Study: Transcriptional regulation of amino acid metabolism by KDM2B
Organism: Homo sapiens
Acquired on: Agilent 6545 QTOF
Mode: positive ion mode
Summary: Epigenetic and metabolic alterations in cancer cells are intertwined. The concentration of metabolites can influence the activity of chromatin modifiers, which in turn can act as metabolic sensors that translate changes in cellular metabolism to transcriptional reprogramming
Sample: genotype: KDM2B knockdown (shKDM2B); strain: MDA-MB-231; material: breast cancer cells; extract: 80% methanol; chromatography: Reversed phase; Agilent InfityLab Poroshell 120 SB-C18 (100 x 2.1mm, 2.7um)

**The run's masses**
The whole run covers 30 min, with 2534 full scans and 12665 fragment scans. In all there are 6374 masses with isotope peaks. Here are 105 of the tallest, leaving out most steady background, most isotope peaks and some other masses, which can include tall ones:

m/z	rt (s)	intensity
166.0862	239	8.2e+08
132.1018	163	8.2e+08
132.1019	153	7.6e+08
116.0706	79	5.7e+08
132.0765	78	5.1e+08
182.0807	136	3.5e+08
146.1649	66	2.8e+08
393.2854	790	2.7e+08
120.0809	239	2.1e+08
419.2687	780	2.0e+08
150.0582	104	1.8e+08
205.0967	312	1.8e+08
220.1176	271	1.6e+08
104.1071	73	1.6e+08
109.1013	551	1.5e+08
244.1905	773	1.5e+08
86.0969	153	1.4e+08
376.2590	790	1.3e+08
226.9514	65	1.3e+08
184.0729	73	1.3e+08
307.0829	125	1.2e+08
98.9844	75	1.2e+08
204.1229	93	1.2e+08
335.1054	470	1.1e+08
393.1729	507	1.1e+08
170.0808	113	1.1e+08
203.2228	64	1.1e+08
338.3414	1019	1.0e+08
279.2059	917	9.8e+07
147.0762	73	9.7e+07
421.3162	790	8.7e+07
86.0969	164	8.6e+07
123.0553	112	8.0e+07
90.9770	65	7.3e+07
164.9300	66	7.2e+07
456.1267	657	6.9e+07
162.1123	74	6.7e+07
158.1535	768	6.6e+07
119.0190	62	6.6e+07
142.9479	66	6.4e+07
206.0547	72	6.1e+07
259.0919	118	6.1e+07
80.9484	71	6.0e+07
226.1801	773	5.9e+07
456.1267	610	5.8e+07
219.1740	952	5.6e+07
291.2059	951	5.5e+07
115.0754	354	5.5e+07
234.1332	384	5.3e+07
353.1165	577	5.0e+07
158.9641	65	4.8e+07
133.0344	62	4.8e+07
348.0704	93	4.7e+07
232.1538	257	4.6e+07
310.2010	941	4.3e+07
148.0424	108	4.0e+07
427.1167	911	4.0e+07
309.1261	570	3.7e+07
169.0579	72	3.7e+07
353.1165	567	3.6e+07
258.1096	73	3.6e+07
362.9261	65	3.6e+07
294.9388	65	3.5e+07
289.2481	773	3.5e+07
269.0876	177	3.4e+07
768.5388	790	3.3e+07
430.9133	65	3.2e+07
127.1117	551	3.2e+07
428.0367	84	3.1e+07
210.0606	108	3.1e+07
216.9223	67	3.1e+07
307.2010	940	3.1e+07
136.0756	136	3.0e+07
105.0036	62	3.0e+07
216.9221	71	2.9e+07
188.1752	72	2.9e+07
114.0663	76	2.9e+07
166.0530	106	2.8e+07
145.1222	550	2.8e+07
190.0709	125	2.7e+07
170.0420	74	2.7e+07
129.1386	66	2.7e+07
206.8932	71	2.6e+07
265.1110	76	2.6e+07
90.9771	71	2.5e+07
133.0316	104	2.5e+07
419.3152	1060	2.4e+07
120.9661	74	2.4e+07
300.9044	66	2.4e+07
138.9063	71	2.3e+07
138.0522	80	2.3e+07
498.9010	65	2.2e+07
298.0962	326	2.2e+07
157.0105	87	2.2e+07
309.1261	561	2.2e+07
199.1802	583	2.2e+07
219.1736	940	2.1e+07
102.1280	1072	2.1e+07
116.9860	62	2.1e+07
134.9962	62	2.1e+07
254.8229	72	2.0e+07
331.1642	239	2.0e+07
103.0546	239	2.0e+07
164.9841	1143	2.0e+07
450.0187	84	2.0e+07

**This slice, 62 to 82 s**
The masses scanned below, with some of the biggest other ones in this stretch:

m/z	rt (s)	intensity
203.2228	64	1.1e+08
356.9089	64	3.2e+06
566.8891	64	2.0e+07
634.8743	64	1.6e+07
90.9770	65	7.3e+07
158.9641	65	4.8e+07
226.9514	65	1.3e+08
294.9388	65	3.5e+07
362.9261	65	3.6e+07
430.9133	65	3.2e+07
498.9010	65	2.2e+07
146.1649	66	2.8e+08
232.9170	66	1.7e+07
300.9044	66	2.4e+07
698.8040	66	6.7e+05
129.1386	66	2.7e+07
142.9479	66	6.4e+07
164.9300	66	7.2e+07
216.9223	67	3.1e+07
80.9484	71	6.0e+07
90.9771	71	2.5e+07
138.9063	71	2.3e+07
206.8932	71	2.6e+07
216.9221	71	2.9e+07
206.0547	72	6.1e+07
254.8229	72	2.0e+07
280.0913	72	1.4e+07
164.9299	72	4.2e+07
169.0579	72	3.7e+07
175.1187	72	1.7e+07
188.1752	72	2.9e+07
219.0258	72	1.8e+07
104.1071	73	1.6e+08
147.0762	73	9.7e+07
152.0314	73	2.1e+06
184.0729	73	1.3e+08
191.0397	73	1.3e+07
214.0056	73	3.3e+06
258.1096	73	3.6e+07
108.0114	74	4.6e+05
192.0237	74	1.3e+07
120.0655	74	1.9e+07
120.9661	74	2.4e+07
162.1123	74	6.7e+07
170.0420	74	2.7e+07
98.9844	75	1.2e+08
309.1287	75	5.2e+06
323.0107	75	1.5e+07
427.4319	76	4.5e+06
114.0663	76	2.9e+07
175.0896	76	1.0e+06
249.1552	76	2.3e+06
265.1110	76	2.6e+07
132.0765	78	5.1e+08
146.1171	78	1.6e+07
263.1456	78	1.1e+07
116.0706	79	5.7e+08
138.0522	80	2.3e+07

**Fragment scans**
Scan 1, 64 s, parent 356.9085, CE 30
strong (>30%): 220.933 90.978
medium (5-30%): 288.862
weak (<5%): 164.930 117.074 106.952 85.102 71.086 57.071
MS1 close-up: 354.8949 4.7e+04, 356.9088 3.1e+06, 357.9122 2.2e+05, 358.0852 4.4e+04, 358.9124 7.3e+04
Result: Reads as inorganic or metal-containing ion. Confidence 0.80.

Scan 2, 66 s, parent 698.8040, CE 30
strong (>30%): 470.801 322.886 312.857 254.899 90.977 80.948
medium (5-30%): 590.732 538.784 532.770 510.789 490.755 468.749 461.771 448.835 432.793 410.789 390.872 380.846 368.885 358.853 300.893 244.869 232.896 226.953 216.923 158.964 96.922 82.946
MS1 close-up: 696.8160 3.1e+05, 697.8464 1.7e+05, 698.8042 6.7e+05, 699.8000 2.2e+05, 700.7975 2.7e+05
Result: Reads as inorganic or metal-containing ion. Confidence 0.65.

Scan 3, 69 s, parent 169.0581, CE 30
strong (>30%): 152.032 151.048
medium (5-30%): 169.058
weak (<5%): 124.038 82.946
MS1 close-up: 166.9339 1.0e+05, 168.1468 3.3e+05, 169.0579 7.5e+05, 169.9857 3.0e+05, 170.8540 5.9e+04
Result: C5H10N2O3, seen as [M+Na]+; assigned to Glutamine, NC(=O)CCC(N)C(=O)O. Confidence 0.94. Class: Carboxylic acids and derivatives.
Fragment ions: 169.058: C5H10N2NaO3+ (precursor) | 152.032: C5H7NNaO3+ (NH3 lost) | 151.048: C5H8N2NaO2+ (H2O lost) | 124.038: C4H7NNaO2+ (CH3NO lost)
Candidates for C5H10N2O3 [M+Na]+, with the chance of each: 94% Glutamine, NC(=O)CCC(N)C(=O)O | 6% not listed

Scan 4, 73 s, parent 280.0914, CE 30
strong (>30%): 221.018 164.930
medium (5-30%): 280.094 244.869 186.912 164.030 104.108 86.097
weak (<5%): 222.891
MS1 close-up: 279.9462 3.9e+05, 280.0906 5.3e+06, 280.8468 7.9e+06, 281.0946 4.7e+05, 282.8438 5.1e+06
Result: Ion formula C8H20NNaO6P+; adduct and structure open. Much of the strong signal is not assigned to this ion. The spectrum may be mixed.

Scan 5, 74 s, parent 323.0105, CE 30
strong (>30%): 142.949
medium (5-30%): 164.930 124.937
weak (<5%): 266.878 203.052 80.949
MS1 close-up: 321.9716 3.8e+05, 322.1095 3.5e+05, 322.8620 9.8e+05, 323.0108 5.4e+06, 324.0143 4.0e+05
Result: Reads as inorganic or metal-containing ion. Confidence 0.80.

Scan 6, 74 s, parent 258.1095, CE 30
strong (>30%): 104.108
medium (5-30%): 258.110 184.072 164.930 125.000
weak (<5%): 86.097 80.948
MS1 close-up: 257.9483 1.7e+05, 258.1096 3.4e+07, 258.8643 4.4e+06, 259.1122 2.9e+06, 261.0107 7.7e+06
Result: C8H20NO6P, seen as [M+H]+. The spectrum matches Glycero-3-phosphocholine, C[N+](C)(C)CCOP(=O)([O-])OCC(O)CO (MSI level 2).
Fragment ions: 258.110: C8H21NO6P+ (precursor) | 125.000: C2H6O4P+ | 104.108: C5H14NO+ | 86.097: C5H12N+

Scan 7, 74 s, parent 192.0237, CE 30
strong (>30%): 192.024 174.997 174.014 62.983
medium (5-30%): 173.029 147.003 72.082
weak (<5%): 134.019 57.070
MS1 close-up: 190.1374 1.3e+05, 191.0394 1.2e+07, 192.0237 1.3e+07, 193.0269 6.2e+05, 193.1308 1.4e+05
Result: Losses from the precursor: NH3 to 174.997, H2O to 174.014, CH3NO to 147.003, C5H7NO3 to 62.983. No confident formula. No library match.

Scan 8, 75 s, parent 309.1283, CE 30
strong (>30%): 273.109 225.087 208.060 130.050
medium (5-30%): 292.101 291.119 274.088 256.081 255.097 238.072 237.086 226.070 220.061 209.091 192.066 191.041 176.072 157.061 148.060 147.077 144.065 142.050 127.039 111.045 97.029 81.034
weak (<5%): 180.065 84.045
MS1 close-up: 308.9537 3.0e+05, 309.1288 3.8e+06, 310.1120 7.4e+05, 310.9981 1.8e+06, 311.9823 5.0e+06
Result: C11H21N2O8+; most likely C11H20N2O8 as [M+H]+. No structure assigned. Confidence 0.99.
Fragment ions: 291.119: C11H19N2O7+ (H2O lost) | 273.109: C11H17N2O6+ (2 H2O lost) | 238.072: C11H12NO5+ | 220.061: C11H10NO4+ | 192.066: C10H10NO3+ | 176.072: C10H10NO2+ | 157.061: C6H9N2O3+ | 148.060: C5H10NO4+ | 147.077: C5H11N2O3+ | 144.065: C6H10NO3+ | 142.050: C6H8NO3+ | 130.050: C5H8NO3+ | 127.039: C6H7O3+ | 111.045: C6H7O2+ | 97.029: C5H5O2+ | 84.045: C4H6NO+ | 81.034: C5H5O+
Candidates for C11H20N2O8 [M+H]+, with the chance of each: 45% NC(=O)CCC(NCC(=O)C(O)C(O)C(O)CO)C(=O)O | 3% NC(=O)CCC(NC(C=O)C(O)C(O)C(O)CO)C(=O)O (in silico) | 52% not listed

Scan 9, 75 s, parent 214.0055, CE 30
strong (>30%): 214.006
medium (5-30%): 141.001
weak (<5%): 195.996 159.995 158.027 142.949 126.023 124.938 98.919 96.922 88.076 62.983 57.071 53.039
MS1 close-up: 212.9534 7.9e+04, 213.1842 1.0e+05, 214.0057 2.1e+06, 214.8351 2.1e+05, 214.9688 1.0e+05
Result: Losses from the precursor: H2O to 195.996. No confident formula. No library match.

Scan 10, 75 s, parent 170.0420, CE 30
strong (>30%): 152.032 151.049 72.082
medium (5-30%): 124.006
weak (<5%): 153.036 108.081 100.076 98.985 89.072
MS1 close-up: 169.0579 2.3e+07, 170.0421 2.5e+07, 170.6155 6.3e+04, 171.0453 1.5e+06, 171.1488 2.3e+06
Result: Likely glutamic acid, NC(CCC(=O)O)C(=O)O (C5H9NO4, [M+Na]+). Confidence 0.87.
Fragment ions: 152.032: C5H7NNaO3+ (H2O lost)
Candidates for C5H9NO4 [M+Na]+, with the chance of each: 87% glutamic acid, NC(CCC(=O)O)C(=O)O | 13% not listed

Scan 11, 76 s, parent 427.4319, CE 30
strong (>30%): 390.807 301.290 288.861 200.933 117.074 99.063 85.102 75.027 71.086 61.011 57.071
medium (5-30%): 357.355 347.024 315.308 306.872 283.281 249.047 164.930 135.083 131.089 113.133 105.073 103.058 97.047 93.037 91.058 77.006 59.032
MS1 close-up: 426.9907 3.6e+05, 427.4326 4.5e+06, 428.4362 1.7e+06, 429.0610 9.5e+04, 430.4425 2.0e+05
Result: Low-mass fragments fit 113.133 C8H17+, 85.102 C6H13+, 71.086 C5H11+. No confident formula. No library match.

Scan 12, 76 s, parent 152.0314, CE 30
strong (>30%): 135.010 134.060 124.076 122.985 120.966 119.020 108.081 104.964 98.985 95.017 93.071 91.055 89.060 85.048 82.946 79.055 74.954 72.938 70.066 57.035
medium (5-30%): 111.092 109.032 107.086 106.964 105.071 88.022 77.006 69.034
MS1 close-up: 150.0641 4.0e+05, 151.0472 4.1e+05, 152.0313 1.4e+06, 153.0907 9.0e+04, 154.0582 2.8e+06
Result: Ion formula C5H7NNaO3+; adduct and structure open. This ion alone may not settle the call. Much of the strong signal is not assigned to this ion.

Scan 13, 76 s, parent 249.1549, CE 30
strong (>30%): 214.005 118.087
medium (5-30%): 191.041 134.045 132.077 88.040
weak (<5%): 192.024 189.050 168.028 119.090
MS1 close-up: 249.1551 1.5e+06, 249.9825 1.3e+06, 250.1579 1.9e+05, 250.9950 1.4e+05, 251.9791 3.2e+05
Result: Low-mass fragments fit 118.087 C5H12NO2+, 88.040 C3H6NO2+. No confident formula. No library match.

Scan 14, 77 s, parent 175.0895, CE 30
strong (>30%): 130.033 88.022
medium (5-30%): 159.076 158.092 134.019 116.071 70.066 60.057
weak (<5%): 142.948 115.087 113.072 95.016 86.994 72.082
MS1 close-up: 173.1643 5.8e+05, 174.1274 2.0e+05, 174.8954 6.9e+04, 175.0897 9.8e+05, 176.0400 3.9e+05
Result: Ion formula probably C7H15N2OS+. Confidence 0.51.
Fragment ions: 130.033: C5H8NOS+ (C2H7N lost) | 113.072: C5H9N2O+ (C2H6S lost) | 88.022: C3H6NS+ (C4H9NO lost) | 70.066: C4H8N+

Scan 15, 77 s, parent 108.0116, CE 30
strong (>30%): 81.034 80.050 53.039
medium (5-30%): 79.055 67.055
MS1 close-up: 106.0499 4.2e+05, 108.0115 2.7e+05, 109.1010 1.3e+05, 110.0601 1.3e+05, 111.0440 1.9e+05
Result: Ion formula probably C2H6NO2S+. This ion alone may not settle the call. Much of the strong signal is not assigned to this ion.

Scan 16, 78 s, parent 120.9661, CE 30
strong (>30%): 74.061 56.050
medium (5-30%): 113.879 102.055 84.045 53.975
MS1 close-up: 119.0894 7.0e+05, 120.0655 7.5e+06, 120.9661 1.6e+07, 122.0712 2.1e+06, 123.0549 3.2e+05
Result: No confident formula. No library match.

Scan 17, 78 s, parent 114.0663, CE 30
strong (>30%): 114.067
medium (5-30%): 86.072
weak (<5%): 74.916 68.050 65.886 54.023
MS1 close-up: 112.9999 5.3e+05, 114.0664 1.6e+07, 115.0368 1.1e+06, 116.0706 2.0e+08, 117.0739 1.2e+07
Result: Ion formula probably C4H8N3O+. May be an in-source fragment. Confidence 0.54.
Fragment ions: 114.067: C4H8N3O+ (precursor) | 86.072: C3H8N3+ (CO lost)

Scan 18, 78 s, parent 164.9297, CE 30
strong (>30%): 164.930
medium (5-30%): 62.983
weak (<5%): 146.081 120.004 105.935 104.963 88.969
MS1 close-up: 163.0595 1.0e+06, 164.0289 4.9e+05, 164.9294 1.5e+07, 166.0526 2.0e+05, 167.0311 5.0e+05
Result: Reads as inorganic or metal-containing ion. Confidence 0.80.

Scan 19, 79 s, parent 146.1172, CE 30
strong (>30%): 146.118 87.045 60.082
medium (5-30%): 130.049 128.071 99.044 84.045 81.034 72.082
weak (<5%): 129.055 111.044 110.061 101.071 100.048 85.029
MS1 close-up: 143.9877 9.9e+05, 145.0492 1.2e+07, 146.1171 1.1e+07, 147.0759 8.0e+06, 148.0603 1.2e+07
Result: Ion formula probably C7H16NO2+. The call may need more than this one scan. Confidence 0.83.
Fragment ions: 146.118: C7H16NO2+ (precursor) | 87.045: C4H7O2+ (C3H9N lost) | 84.045: C4H6NO+ | 72.082: C4H10N+ (C3H6O2 lost) | 60.082: C3H10N+ (C4H6O2 lost)

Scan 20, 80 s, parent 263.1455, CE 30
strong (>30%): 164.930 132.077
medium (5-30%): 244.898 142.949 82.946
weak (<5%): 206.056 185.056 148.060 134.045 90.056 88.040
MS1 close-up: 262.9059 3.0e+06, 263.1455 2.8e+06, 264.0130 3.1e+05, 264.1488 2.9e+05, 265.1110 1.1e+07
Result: Ion formula C8H19N6O4+; adduct and structure open. Much of the strong signal is not assigned to this ion. The spectrum may be mixed.

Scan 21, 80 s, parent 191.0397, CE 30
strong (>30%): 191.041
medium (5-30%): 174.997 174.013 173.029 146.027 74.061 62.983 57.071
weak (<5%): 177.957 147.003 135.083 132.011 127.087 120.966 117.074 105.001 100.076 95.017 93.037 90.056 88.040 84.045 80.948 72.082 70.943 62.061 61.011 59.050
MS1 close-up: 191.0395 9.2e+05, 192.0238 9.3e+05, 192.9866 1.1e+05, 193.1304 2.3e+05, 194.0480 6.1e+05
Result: Elutes with scan 3, and together they fit one molecule, C5H10N2O3, as [M+Na]+ there and [M+2Na-H]+ here. From this scan alone: Losses from the precursor: NH3 to 174.013, H2O to 173.029. Low-mass fragments fit 59.050 C3H7O+. No confident formula. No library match.

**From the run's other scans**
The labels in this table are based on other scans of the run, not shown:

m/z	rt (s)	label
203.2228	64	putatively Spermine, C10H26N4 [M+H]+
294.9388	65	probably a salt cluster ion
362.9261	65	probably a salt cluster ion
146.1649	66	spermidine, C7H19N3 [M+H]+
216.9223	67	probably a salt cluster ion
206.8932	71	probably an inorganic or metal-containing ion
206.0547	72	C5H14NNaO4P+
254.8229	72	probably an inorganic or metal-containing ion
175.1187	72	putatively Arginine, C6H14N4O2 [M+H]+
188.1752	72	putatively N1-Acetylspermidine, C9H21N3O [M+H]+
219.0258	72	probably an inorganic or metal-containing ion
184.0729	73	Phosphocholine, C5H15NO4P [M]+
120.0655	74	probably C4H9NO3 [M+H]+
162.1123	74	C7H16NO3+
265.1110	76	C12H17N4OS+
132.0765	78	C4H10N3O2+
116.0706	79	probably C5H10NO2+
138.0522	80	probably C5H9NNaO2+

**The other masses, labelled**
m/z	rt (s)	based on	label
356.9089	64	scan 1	probably an inorganic or metal-containing ion
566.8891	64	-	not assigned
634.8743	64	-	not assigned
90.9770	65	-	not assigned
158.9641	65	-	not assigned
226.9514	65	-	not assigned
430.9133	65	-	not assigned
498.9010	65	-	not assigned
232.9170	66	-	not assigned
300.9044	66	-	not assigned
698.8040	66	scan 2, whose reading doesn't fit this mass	not assigned
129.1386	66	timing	probably [M+H-NH3]+ of the molecule that gives 146.1649 (spermidine)
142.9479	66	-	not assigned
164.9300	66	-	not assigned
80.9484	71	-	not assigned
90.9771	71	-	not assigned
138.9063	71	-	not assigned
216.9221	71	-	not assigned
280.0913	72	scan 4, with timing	probably [M+Na]+ of the molecule that gives 258.1096 (putatively Glycero-3-phosphocholine)
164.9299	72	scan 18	probably an inorganic or metal-containing ion
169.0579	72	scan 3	Glutamine, C5H10N2O3 [M+Na]+
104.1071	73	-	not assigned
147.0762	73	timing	probably [M+H]+ of the molecule that gives 169.0579 (Glutamine)
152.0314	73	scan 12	probably C5H7NNaO3+ (the spectrum may be mixed)
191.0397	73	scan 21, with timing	probably [M+2Na-H]+ of the molecule that gives 169.0579 (Glutamine)
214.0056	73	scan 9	not assigned
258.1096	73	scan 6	putatively Glycero-3-phosphocholine, C8H20NO6P [M+H]+
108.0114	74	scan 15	tentatively C2H6NO2S+ (the spectrum may be mixed)
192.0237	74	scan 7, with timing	probably [M+2Na-H]+ of the molecule that gives 170.0420 (likely glutamic acid)
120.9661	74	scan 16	not assigned
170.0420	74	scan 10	likely glutamic acid, C5H9NO4 [M+Na]+
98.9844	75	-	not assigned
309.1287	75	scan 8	probably C11H20N2O8 [M+H]+
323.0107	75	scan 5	probably an inorganic or metal-containing ion
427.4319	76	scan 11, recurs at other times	not assigned (perhaps background, or a peak's tail)
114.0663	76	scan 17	tentatively C4H8N3O+
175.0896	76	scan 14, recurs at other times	tentatively C7H15N2OS+ (perhaps background, or a peak's tail)
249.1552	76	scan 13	not assigned
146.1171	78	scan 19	tentatively C7H16NO2+
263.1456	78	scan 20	probably C8H19N6O4+ (the spectrum may be mixed)

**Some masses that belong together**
- At 66 s, 2 masses probably come from one molecule, spermidine (C7H19N3): 146.1649 [M+H]+ and 129.1386 [M+H-NH3]+.
- At 72 s, 3 masses probably come from one molecule, Glutamine (C5H10N2O3): 169.0579 [M+Na]+, 147.0762 [M+H]+ and 191.0397 [M+2Na-H]+.
- At 73 s, 2 masses probably come from one molecule, putatively Glycero-3-phosphocholine (C8H20NO6P): 258.1096 [M+H]+ and 280.0913 [M+Na]+.
- At 74 s, 2 masses probably come from one molecule, likely glutamic acid (C5H9NO4): 170.0420 [M+Na]+ and 192.0237 [M+2Na-H]+.